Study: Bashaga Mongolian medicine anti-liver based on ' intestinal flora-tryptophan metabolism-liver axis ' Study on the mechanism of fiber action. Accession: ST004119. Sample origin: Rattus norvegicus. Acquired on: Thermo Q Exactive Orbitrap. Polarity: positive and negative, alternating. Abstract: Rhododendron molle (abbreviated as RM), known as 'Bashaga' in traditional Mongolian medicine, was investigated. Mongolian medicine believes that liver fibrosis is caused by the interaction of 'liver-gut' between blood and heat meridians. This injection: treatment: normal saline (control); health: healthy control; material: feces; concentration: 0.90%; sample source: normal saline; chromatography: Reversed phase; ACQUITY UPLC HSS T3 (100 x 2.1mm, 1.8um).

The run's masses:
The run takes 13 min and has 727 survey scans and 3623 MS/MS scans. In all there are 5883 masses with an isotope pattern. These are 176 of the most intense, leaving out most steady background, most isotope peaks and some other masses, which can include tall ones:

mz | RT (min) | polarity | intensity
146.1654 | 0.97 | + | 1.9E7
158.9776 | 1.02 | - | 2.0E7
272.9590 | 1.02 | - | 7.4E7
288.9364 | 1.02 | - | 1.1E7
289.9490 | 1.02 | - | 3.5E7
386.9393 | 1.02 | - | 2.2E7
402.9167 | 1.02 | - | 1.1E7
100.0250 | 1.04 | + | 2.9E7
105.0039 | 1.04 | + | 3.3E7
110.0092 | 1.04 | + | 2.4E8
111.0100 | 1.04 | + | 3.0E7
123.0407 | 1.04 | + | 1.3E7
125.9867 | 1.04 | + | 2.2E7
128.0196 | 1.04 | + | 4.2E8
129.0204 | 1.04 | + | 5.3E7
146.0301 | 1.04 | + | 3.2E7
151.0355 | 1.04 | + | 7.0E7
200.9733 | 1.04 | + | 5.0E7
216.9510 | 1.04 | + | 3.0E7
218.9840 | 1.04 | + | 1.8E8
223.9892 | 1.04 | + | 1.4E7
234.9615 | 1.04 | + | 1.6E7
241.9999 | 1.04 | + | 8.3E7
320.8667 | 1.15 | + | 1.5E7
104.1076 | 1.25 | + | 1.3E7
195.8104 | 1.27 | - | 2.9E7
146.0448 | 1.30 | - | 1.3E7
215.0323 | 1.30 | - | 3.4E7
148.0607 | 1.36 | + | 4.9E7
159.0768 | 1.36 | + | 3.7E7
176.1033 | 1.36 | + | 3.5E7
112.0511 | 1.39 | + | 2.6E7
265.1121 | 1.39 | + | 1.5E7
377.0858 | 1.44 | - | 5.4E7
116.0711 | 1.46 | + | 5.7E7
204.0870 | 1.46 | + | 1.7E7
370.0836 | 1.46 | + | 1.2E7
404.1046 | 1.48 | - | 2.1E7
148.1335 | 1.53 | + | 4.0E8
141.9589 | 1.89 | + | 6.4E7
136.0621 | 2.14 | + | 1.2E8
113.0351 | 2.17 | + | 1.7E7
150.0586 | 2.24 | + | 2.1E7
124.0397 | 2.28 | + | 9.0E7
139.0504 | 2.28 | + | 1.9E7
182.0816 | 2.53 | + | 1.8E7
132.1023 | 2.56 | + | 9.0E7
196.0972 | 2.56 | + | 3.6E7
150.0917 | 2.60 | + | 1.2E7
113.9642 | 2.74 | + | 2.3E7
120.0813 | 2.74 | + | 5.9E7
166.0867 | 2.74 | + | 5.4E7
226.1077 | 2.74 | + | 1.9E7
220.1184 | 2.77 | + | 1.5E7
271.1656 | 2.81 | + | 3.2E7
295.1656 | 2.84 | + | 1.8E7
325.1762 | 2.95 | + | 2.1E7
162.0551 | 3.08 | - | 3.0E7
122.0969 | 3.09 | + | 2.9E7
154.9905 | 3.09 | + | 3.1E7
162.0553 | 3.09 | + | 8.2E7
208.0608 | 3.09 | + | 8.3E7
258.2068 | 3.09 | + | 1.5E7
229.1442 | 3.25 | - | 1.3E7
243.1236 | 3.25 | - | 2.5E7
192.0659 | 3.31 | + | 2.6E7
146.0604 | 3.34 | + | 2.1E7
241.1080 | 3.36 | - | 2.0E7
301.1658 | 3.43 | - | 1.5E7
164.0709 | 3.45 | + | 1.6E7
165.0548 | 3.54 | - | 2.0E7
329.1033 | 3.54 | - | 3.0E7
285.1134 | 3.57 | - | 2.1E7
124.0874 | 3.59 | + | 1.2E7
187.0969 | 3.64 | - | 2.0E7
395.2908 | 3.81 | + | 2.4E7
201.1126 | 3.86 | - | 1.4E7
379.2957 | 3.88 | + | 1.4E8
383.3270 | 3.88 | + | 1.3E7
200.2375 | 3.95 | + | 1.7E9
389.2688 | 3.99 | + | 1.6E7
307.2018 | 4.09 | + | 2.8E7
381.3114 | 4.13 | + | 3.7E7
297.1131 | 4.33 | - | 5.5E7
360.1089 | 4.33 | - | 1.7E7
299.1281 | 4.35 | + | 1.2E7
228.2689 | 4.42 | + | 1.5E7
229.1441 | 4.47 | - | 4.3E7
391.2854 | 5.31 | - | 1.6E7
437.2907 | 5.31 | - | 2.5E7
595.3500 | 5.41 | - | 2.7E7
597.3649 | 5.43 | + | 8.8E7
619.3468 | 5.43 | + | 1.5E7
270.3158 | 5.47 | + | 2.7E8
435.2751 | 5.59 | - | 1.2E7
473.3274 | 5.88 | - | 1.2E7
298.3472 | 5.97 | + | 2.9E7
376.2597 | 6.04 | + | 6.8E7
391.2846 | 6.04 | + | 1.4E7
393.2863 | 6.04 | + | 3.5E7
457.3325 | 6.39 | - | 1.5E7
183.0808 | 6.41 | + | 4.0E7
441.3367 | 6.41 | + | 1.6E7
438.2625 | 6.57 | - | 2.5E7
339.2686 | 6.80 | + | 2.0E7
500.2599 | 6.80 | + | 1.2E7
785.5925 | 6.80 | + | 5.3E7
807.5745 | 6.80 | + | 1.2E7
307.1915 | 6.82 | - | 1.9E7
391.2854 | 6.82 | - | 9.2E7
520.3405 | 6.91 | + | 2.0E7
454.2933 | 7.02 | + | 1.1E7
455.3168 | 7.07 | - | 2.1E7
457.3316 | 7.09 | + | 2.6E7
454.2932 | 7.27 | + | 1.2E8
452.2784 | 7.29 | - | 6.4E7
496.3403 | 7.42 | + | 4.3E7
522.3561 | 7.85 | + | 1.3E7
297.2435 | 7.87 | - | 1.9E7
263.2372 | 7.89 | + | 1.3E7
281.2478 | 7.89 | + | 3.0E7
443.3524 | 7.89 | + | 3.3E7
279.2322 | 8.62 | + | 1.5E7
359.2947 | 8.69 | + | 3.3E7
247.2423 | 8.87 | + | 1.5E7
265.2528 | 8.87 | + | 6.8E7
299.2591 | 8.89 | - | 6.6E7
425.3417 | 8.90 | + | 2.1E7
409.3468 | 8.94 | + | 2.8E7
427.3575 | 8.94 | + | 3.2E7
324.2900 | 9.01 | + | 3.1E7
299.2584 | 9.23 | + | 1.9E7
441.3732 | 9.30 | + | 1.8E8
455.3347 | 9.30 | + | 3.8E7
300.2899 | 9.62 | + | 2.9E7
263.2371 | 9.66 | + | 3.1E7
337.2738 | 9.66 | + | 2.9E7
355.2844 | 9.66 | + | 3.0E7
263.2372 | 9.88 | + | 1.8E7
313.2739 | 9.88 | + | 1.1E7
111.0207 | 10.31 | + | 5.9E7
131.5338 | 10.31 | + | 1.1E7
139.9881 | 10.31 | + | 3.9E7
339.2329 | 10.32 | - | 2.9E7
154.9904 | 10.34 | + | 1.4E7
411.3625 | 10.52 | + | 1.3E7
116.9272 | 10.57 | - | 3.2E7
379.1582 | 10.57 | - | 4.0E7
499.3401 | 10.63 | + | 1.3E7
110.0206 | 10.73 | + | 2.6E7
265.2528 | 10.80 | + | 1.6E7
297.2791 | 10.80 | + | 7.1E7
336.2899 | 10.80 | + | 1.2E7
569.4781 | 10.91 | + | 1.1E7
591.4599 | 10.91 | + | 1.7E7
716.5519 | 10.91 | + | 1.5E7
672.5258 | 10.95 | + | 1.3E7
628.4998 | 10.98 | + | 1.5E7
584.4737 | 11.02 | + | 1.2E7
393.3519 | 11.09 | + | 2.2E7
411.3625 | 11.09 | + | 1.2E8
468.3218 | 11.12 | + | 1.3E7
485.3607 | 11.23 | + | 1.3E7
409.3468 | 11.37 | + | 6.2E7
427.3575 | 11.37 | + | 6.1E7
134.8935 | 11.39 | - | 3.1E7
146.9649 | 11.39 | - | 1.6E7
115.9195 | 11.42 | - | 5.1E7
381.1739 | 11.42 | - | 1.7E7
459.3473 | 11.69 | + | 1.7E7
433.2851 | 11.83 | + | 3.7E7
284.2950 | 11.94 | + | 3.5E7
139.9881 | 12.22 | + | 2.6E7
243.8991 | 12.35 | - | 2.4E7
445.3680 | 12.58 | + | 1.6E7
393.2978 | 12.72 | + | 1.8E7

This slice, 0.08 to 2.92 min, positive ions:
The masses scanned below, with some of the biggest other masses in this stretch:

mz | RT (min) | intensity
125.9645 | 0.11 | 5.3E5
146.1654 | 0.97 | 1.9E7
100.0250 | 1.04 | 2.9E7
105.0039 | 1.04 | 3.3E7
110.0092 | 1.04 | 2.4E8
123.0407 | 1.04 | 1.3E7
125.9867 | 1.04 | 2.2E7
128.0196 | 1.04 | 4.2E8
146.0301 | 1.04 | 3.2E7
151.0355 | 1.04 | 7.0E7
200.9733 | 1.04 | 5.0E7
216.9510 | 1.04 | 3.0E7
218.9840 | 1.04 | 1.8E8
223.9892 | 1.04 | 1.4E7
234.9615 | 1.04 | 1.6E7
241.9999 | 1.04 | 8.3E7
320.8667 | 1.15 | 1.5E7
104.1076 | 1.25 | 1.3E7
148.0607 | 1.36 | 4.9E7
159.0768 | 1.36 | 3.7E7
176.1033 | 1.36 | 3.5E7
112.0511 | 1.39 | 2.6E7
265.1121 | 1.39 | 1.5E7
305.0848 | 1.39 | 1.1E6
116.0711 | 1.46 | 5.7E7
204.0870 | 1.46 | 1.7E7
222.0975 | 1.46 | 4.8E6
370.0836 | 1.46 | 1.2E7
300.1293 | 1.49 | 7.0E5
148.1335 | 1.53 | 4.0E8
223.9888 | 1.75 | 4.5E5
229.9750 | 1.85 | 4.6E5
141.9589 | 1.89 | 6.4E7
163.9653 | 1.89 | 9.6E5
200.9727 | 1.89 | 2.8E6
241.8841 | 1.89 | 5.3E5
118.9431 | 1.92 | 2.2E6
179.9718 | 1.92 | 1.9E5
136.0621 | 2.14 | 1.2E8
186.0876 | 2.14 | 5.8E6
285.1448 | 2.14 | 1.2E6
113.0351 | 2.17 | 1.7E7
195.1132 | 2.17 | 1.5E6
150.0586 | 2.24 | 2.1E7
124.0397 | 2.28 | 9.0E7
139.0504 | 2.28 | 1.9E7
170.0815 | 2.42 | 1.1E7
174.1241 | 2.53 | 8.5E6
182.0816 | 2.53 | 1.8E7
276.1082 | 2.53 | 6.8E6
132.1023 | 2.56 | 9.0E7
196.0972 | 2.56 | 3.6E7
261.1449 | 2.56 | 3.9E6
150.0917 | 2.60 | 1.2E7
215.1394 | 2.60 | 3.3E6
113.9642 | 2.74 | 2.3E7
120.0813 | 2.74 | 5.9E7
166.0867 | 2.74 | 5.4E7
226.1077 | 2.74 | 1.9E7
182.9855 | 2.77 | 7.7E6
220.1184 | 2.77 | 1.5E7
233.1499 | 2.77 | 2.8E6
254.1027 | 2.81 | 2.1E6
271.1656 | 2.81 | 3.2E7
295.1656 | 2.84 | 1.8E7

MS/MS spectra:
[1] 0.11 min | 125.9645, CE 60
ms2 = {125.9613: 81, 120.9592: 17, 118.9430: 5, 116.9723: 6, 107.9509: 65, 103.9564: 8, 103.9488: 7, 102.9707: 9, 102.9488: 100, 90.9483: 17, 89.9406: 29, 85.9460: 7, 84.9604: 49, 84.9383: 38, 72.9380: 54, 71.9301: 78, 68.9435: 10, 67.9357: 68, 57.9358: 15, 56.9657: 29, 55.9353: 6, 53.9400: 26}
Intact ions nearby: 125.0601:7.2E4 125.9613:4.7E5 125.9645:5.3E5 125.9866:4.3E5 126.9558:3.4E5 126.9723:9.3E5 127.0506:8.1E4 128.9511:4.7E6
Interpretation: Reads as inorganic or metal-containing ion. Estimated probability 0.80. The spectrum may be mixed.

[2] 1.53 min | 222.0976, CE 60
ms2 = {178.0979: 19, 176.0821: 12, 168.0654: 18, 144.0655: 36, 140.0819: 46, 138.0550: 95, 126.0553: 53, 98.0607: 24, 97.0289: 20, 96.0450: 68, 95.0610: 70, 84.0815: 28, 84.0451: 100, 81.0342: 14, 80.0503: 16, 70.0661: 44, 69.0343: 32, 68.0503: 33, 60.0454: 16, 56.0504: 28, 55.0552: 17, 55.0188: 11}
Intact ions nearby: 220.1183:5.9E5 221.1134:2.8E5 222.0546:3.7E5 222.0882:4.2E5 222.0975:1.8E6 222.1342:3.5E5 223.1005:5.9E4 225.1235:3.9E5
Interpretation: [M+H]+ of C8H15NO6; a weak lead is N-acetylglucosamine, CC(=O)NC1C(O)OC(CO)C(O)C1O or something close to it. Estimated probability 0.58.
Assigned peaks:
- 144.0655: C6H10NO3+ (loss of C2H6O3)
- 138.0550: C7H8NO2+
- 126.0553: C6H8NO2+
- 98.0607: C5H8NO+ (loss of C3H8O5)
- 97.0289: C5H5O2+
- 96.0450: C5H6NO+
- 84.0815: C5H10N+ (loss of C3H6O6)
- 84.0451: C4H6NO+ (loss of C4H10O5)
- 81.0342: C5H5O+
- 80.0503: C5H6N+
- 70.0661: C4H8N+ (loss of C4H8O6)
- 69.0343: C4H5O+ (loss of C4H11NO5)
- 68.0503: C4H6N+ (loss of C4H10O6)
- 60.0454: C2H6NO+ (loss of C6H10O5)
- 56.0504: C3H6N+ (loss of C5H10O6)
- 55.0552: C4H7+ (loss of C4H9NO6)
- 55.0188: C3H3O+ (loss of C5H13NO5)
Ranked candidates for C8H15NO6 [M+H]+:
- N-acetylglucosamine, CC(=O)NC1C(O)OC(CO)C(O)C1O 0.19
- not listed 0.81

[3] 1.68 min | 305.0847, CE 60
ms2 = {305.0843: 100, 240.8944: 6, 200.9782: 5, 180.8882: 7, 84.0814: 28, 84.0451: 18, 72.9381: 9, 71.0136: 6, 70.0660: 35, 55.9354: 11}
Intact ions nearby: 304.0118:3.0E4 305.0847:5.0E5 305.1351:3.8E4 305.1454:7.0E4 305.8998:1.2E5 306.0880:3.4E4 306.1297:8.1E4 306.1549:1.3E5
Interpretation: Low-mass fragments fit 84.0814 C5H10N+, 84.0451 C4H6NO+, 71.0136 C3H3O2+, 70.0660 C4H8N+. Possible markers: 84.0814 (lysine or pipecolate immonium), 84.0451 (glutamate or glutamine fragment), 70.0660 (proline immonium). No formula scored well. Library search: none.

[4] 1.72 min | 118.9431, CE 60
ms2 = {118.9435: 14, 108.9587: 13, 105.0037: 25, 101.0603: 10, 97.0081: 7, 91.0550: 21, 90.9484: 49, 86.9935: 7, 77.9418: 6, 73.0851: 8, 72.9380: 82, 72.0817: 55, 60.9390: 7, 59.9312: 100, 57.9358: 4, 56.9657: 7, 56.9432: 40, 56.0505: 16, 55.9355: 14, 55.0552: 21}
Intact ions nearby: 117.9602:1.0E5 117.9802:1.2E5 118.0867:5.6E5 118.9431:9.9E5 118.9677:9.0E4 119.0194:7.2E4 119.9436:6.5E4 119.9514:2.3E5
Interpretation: Reads as inorganic or metal-containing ion. Estimated probability 0.80.

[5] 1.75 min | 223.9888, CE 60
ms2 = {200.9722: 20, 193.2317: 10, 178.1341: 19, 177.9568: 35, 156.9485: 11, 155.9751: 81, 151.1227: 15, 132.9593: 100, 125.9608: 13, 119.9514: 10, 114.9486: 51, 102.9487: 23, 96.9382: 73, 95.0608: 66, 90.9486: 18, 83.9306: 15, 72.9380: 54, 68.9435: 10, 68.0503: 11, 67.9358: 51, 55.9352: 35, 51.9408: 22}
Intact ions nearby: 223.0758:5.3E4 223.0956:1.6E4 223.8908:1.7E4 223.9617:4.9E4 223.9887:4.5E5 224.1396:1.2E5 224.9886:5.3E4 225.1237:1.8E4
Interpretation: Reads as inorganic or metal-containing ion. Estimated probability 0.80.

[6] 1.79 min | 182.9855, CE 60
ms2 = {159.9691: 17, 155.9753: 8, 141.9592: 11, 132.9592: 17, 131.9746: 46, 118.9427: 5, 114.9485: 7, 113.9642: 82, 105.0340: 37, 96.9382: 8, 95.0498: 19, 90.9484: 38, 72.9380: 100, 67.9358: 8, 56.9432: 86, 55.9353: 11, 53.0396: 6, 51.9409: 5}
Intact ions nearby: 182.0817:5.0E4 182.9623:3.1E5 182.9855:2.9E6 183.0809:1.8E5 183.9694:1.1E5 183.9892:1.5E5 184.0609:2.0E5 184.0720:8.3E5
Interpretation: Reads as inorganic or metal-containing ion. Estimated probability 0.80.

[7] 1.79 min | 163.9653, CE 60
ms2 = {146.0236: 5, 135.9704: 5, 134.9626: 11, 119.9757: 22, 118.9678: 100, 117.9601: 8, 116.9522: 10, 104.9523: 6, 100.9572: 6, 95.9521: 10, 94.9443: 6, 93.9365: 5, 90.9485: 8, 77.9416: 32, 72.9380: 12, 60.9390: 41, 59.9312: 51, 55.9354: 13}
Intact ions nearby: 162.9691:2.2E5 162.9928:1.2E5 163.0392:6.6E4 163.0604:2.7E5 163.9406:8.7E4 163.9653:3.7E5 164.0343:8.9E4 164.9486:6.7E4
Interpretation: Reads as inorganic or metal-containing ion. Estimated probability 0.80.

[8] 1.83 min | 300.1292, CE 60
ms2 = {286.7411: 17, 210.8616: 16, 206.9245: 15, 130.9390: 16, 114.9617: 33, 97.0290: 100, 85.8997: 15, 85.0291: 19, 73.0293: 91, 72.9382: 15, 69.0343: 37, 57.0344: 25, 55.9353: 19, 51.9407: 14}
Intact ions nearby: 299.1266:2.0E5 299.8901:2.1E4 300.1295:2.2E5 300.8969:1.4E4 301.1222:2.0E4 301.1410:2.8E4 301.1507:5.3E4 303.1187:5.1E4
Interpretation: Tentative formulas, best first: C10H22NO9+ 0.58. If C10H22NO9+: assigned product ions: 97.0290 C5H5O2+, 85.0291 C4H5O2+, 73.0293 C3H5O2+, 69.0343 C4H5O+, 57.0344 C3H5O+. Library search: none.

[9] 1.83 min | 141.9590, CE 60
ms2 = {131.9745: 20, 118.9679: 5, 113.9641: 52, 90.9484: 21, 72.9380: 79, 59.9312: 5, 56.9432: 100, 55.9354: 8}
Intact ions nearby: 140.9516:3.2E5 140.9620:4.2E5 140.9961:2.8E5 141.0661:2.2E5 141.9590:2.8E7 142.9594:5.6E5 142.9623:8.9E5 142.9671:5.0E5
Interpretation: Reads as inorganic or metal-containing ion. Estimated probability 0.80.

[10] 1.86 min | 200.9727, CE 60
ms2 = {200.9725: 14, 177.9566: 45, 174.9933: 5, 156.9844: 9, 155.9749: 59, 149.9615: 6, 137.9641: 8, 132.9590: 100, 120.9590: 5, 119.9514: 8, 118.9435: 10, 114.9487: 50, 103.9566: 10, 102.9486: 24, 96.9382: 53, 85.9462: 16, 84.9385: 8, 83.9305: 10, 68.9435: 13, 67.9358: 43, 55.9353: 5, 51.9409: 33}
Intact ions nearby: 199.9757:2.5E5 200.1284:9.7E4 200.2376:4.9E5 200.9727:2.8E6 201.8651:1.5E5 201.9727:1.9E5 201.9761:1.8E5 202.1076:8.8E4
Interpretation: Reads as inorganic or metal-containing ion. Estimated probability 0.80.

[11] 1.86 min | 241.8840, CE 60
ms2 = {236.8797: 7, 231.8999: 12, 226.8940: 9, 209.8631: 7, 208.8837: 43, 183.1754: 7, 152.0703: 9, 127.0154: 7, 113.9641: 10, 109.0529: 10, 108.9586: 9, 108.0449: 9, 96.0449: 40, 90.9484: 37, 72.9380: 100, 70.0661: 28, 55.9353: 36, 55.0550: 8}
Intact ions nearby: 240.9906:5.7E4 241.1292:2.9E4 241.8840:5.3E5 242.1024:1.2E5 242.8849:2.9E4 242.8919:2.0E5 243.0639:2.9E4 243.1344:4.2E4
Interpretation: Reads as inorganic or metal-containing ion. Estimated probability 0.80.

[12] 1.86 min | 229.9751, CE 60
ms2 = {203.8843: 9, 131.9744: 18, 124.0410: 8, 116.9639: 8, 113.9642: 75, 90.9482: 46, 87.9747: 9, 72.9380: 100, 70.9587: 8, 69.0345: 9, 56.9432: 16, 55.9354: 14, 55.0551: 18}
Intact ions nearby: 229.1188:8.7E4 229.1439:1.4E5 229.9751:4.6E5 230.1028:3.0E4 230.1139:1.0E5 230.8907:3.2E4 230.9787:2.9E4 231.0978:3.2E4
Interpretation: Reads as inorganic or metal-containing ion. Estimated probability 0.80.

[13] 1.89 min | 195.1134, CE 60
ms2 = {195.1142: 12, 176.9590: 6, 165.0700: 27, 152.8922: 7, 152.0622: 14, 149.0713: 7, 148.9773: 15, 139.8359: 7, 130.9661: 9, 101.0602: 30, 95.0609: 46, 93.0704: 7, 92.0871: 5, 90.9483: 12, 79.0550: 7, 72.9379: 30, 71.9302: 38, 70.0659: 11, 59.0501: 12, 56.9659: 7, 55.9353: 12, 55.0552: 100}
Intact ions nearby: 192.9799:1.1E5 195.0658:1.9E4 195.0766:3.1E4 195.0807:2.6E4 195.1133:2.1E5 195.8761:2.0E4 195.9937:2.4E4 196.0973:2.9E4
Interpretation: Low-mass fragments fit 149.0713 C8H9N2O+, 101.0602 C5H9O2+, 95.0609 C5H7N2+, 93.0704 C7H9+, 79.0550 C6H7+, 70.0659 C4H8N+. No formula scored well. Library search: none.

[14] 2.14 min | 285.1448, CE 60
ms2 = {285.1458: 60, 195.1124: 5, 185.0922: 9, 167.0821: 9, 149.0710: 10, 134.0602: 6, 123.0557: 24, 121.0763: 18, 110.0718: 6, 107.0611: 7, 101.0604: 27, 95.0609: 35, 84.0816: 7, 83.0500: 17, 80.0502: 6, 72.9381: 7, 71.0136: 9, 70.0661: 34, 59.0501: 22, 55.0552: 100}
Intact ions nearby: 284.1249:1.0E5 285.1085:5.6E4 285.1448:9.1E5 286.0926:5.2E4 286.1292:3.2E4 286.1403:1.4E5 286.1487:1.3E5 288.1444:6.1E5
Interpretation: Tentative composition C13H21N2O5+. Estimated probability 0.55.
Assigned peaks:
- 285.1458: precursor
- 185.0922: C8H13N2O3+ (loss of C5H8O2)
- 167.0821: C8H11N2O2+ (loss of C5H10O3)
- 149.0710: C8H9N2O+ (loss of C5H12O4)
- 134.0602: C8H8NO+ (loss of C5H13NO4)
- 123.0557: C6H7N2O+ (loss of C7H14O4)
- 121.0763: C7H9N2+ (loss of C6H12O5)
- 107.0611: C6H7N2+ (loss of C7H14O5)
- 101.0604: C5H9O2+ (loss of C8H12N2O3)
- 95.0609: C5H7N2+ (loss of C8H14O5)
- 84.0816: C5H10N+
- 83.0500: C5H7O+
- 80.0502: C5H6N+
- 71.0136: C3H3O2+
- 70.0661: C4H8N+
- 59.0501: C3H7O+
- 55.0552: C4H7+

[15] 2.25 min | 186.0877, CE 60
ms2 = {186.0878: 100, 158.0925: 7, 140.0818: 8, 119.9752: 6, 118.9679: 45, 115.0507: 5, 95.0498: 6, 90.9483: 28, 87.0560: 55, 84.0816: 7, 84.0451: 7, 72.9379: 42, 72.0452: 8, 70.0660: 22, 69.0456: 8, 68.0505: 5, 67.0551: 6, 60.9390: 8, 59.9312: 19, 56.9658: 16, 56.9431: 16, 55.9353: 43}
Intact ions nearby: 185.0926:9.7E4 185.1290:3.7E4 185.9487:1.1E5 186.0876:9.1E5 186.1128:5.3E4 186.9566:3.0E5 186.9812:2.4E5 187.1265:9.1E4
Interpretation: Tentative composition C7H12N3O3+. The call may need more than this one scan. Some main peaks are unassigned, so the spectrum may be mixed.

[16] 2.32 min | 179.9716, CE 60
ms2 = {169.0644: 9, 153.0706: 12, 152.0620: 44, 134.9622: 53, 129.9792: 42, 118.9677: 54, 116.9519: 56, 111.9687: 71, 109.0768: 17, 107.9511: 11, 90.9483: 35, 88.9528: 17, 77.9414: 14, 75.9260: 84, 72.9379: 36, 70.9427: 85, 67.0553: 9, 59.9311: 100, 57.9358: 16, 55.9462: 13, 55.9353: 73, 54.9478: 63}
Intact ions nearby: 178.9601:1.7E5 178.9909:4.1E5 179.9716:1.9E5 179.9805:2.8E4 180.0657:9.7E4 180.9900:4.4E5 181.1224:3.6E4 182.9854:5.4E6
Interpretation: Reads as inorganic or metal-containing ion. Estimated probability 0.80.

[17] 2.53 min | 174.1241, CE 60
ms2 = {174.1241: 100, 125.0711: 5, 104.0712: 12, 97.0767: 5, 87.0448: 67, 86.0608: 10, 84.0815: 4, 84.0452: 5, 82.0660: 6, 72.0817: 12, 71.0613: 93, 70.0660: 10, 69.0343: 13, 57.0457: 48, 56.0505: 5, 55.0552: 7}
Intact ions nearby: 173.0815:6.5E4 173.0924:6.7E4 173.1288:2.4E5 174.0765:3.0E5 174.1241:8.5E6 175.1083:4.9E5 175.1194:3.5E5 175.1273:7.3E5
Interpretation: Ion C7H16N3O2+, likely [M+H]+ of C7H15N3O2; structure open. Estimated probability 0.93.
Assigned peaks:
- 174.1241: precursor
- 125.0711: C6H9N2O+
- 104.0712: C4H10NO2+ (loss of C3H6N2)
- 97.0767: C5H9N2+ (loss of C2H7NO2)
- 87.0448: C4H7O2+ (loss of C3H9N3)
- 86.0608: C4H8NO+ (loss of C3H8N2O)
- 84.0815: C5H10N+ (loss of C2H6N2O2)
- 84.0452: C4H6NO+ (loss of C3H10N2O)
- 82.0660: C5H8N+ (loss of C2H8N2O2)
- 72.0817: C4H10N+ (loss of C3H6N2O2)
- 71.0613: C3H7N2+ (loss of C4H9NO2)
- 70.0660: C4H8N+ (loss of C3H8N2O2)
- 69.0343: C4H5O+ (loss of C3H11N3O)
- 57.0457: C2H5N2+ (loss of C5H11NO2)
- 56.0505: C3H6N+ (loss of C4H10N2O2)
- 55.0552: C4H7+ (loss of C3H9N3O2)
Ranked candidates for C7H15N3O2 [M+H]+:
- CN=C(NC)NCCCC(=O)O (in silico) 0.22
- not listed 0.78

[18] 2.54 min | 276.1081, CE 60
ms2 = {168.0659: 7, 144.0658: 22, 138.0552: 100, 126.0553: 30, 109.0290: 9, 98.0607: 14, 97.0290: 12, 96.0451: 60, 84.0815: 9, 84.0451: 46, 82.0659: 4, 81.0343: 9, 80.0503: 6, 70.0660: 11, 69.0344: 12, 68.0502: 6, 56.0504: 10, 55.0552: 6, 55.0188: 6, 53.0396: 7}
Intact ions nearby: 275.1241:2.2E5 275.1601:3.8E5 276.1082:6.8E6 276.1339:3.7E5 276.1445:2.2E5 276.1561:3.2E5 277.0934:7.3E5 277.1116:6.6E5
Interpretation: Composition C11H18NO7+; not identified further. Estimated probability 1.00.
Assigned peaks:
- 168.0659: C8H10NO3+ (loss of C3H8O4)
- 144.0658: C6H10NO3+ (loss of C5H8O4)
- 138.0552: C7H8NO2+ (loss of C4H10O5)
- 126.0553: C6H8NO2+ (loss of C5H10O5)
- 109.0290: C6H5O2+ (loss of C5H13NO5)
- 98.0607: C5H8NO+ (loss of C6H10O6)
- 97.0290: C5H5O2+ (loss of C6H13NO5)
- 96.0451: C5H6NO+ (loss of C6H12O6)
- 84.0815: C5H10N+ (loss of C6H8O7)
- 84.0451: C4H6NO+ (loss of C7H12O6)
- 82.0659: C5H8N+ (loss of C6H10O7)
- 81.0343: C5H5O+ (loss of C6H13NO6)
- 80.0503: C5H6N+ (loss of C6H12O7)
- 70.0660: C4H8N+
- 69.0344: C4H5O+
- 68.0502: C4H6N+
- 56.0504: C3H6N+
- 55.0552: C4H7+
- 55.0188: C3H3O+
- 53.0396: C4H5+

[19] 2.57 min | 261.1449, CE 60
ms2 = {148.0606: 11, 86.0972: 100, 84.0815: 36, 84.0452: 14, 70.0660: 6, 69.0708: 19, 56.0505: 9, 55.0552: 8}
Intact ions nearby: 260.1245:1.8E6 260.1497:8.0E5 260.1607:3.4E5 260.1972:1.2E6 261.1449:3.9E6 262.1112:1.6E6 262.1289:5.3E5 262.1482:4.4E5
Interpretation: Level 3: C11H20N2O5 | [M+H]+ | Leu-Glu or isomer | CC(C)CC(N)C(=O)NC(CCC(=O)O)C(=O)O.
Assigned peaks:
- 148.0606: C5H10NO4+ (loss of C6H11NO)
- 86.0972: C5H12N+ (loss of C6H9NO5)
- 84.0815: C5H10N+ (loss of C6H11NO5)
- 84.0452: C4H6NO+ (loss of C7H15NO4)
- 70.0660: C4H8N+ (loss of C7H13NO5)
- 69.0708: C5H9+ (loss of C6H12N2O5)

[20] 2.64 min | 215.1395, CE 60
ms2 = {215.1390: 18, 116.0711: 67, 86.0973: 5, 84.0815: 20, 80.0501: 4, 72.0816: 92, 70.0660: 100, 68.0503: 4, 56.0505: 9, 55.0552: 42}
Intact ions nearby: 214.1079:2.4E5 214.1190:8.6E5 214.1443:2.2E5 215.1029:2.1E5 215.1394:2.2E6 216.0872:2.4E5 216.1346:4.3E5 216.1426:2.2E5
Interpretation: Formula C10H18N2O3, ion [M+H]+. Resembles Valylproline (C(=O)(C(N)C(C)C)N1CCCC1C(=O)O) but not peak for peak; possibly an isomer. The isomer H-Pro-Val-OH (CC(C)C(NC(=O)C1CCCN1)C(=O)O) fits about as well.
Assigned peaks:
- 215.1390: precursor
- 116.0711: C5H10NO2+ (loss of C5H9NO)
- 86.0973: C5H12N+ (loss of C5H7NO3)
- 84.0815: C5H10N+ (loss of C5H9NO3)
- 72.0816: C4H10N+ (loss of C6H9NO3)
- 70.0660: C4H8N+ (loss of C6H11NO3)
- 55.0552: C4H7+ (loss of C6H12N2O3)

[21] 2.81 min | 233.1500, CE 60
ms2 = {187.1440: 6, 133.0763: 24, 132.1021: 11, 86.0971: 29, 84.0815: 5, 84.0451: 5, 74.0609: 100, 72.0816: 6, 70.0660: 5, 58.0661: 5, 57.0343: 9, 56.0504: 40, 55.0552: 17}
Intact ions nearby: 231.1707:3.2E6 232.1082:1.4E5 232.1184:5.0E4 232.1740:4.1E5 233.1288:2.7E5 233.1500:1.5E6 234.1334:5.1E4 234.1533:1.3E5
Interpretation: Ion C10H21N2O4+, likely [M+H]+ of C10H20N2O4; structure open. Estimated probability 0.99.
Assigned peaks:
- 133.0763: C8H9N2+
- 132.1021: C6H14NO2+ (loss of C4H7NO2)
- 86.0971: C5H12N+ (loss of C5H9NO4)
- 84.0815: C5H10N+ (loss of C5H11NO4)
- 84.0451: C4H6NO+ (loss of C6H15NO3)
- 74.0609: C3H8NO+ (loss of C7H13NO3)
- 72.0816: C4H10N+ (loss of C6H11NO4)
- 70.0660: C4H8N+ (loss of C6H13NO4)
- 58.0661: C3H8N+ (loss of C7H13NO4)
- 57.0343: C3H5O+ (loss of C7H16N2O3)
- 56.0504: C3H6N+ (loss of C7H15NO4)
- 55.0552: C4H7+ (loss of C6H14N2O4)
Ranked candidates for C10H20N2O4 [M+H]+:
- Threonylleucine, CC(C)CC(NC(=O)C(N)C(C)O)C(=O)O 0.08
- Thr-Ile, CCC(C)C(NC(=O)C(N)C(C)O)C(=O)O 0.04
- not listed 0.88

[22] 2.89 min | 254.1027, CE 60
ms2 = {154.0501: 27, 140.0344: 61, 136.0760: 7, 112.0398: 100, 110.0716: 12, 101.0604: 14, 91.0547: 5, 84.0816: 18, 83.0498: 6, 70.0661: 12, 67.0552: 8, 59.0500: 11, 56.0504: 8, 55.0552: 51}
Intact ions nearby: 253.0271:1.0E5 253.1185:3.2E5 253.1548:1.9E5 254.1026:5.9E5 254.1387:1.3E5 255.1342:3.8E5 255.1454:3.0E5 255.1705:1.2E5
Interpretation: Low-mass fragments fit 136.0760 C8H10NO+, 112.0398 C5H6NO2+, 110.0716 C5H8N3+, 101.0604 C5H9O2+, 91.0547 C7H7+, 84.0816 C5H10N+, 83.0498 C5H7O+, 59.0500 C3H7O+. Possible markers: 84.0816 (lysine or pipecolate immonium). No formula scored well. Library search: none.

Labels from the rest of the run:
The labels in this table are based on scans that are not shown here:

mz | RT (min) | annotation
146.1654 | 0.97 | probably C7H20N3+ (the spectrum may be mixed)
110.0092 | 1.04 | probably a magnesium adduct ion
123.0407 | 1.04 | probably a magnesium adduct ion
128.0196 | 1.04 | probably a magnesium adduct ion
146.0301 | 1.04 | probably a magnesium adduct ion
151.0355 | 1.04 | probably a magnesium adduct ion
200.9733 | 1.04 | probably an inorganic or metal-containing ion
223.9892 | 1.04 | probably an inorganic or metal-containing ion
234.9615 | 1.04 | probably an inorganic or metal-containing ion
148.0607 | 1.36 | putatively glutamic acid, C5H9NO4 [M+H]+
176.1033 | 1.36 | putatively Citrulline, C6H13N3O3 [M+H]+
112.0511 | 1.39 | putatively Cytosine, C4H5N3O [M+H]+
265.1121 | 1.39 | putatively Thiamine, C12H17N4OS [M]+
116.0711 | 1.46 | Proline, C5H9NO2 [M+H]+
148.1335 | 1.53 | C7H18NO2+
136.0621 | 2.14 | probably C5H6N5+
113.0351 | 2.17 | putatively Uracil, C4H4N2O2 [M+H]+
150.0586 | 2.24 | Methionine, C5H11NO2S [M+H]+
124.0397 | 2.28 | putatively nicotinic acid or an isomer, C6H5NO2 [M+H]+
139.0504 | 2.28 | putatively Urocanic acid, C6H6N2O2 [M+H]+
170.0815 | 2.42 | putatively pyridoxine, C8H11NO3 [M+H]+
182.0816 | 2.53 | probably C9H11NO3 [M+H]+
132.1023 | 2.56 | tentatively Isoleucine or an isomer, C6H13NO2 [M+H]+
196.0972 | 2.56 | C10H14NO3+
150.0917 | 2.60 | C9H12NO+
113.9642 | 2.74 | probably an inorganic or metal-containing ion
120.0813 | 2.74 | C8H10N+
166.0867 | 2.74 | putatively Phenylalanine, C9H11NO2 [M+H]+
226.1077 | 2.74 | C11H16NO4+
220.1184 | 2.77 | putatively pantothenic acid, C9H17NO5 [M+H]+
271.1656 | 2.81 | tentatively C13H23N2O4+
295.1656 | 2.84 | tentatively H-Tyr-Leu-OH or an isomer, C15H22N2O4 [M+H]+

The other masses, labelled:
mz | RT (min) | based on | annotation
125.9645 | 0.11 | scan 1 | probably an inorganic or metal-containing ion
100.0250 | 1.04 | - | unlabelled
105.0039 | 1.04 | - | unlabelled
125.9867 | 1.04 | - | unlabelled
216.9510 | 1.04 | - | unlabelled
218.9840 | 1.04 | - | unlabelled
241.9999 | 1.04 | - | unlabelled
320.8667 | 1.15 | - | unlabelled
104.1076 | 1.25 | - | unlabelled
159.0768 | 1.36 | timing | probably [M+H-NH3]+ of the molecule that gives 176.1033 (putatively Citrulline)
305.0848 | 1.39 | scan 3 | unlabelled
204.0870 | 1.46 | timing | probably [M+H-H2O]+ of the molecule that gives 222.0975 (tentatively N-acetylglucosamine or an isomer)
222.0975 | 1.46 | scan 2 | tentatively N-acetylglucosamine or an isomer, C8H15NO6 [M+H]+
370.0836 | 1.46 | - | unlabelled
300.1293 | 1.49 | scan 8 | unlabelled
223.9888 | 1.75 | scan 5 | probably an inorganic or metal-containing ion
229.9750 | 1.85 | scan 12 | probably an inorganic or metal-containing ion
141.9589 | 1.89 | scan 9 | probably an inorganic or metal-containing ion
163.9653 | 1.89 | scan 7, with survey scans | probably an isotope peak of 161.9699
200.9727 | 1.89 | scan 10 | probably an inorganic or metal-containing ion
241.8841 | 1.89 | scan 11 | probably an inorganic or metal-containing ion
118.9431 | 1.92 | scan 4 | probably an inorganic or metal-containing ion
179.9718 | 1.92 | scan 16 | probably an inorganic or metal-containing ion
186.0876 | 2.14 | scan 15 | tentatively C7H12N3O3+ (the spectrum may be mixed)
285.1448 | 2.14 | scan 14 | tentatively C13H21N2O5+
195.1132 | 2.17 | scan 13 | unlabelled
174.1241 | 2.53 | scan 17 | probably C7H15N3O2 [M+H]+
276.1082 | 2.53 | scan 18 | C11H18NO7+
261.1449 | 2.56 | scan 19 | tentatively Leu-Glu or an isomer, C11H20N2O5 [M+H]+
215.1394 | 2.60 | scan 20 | tentatively Valylproline or an isomer, C10H18N2O3 [M+H]+
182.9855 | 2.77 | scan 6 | probably an inorganic or metal-containing ion
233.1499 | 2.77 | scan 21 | probably C10H20N2O4 [M+H]+
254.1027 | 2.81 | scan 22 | unlabelled

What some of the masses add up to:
- At 1.36 min, 2 masses probably come from one molecule, putatively Citrulline (C6H13N3O3): 176.1033 [M+H]+ and 159.0768 [M+H-NH3]+.
- At 1.46 min, 2 masses probably come from one molecule, tentatively N-acetylglucosamine or an isomer (C8H15NO6): 222.0975 [M+H]+ and 204.0870 [M+H-H2O]+.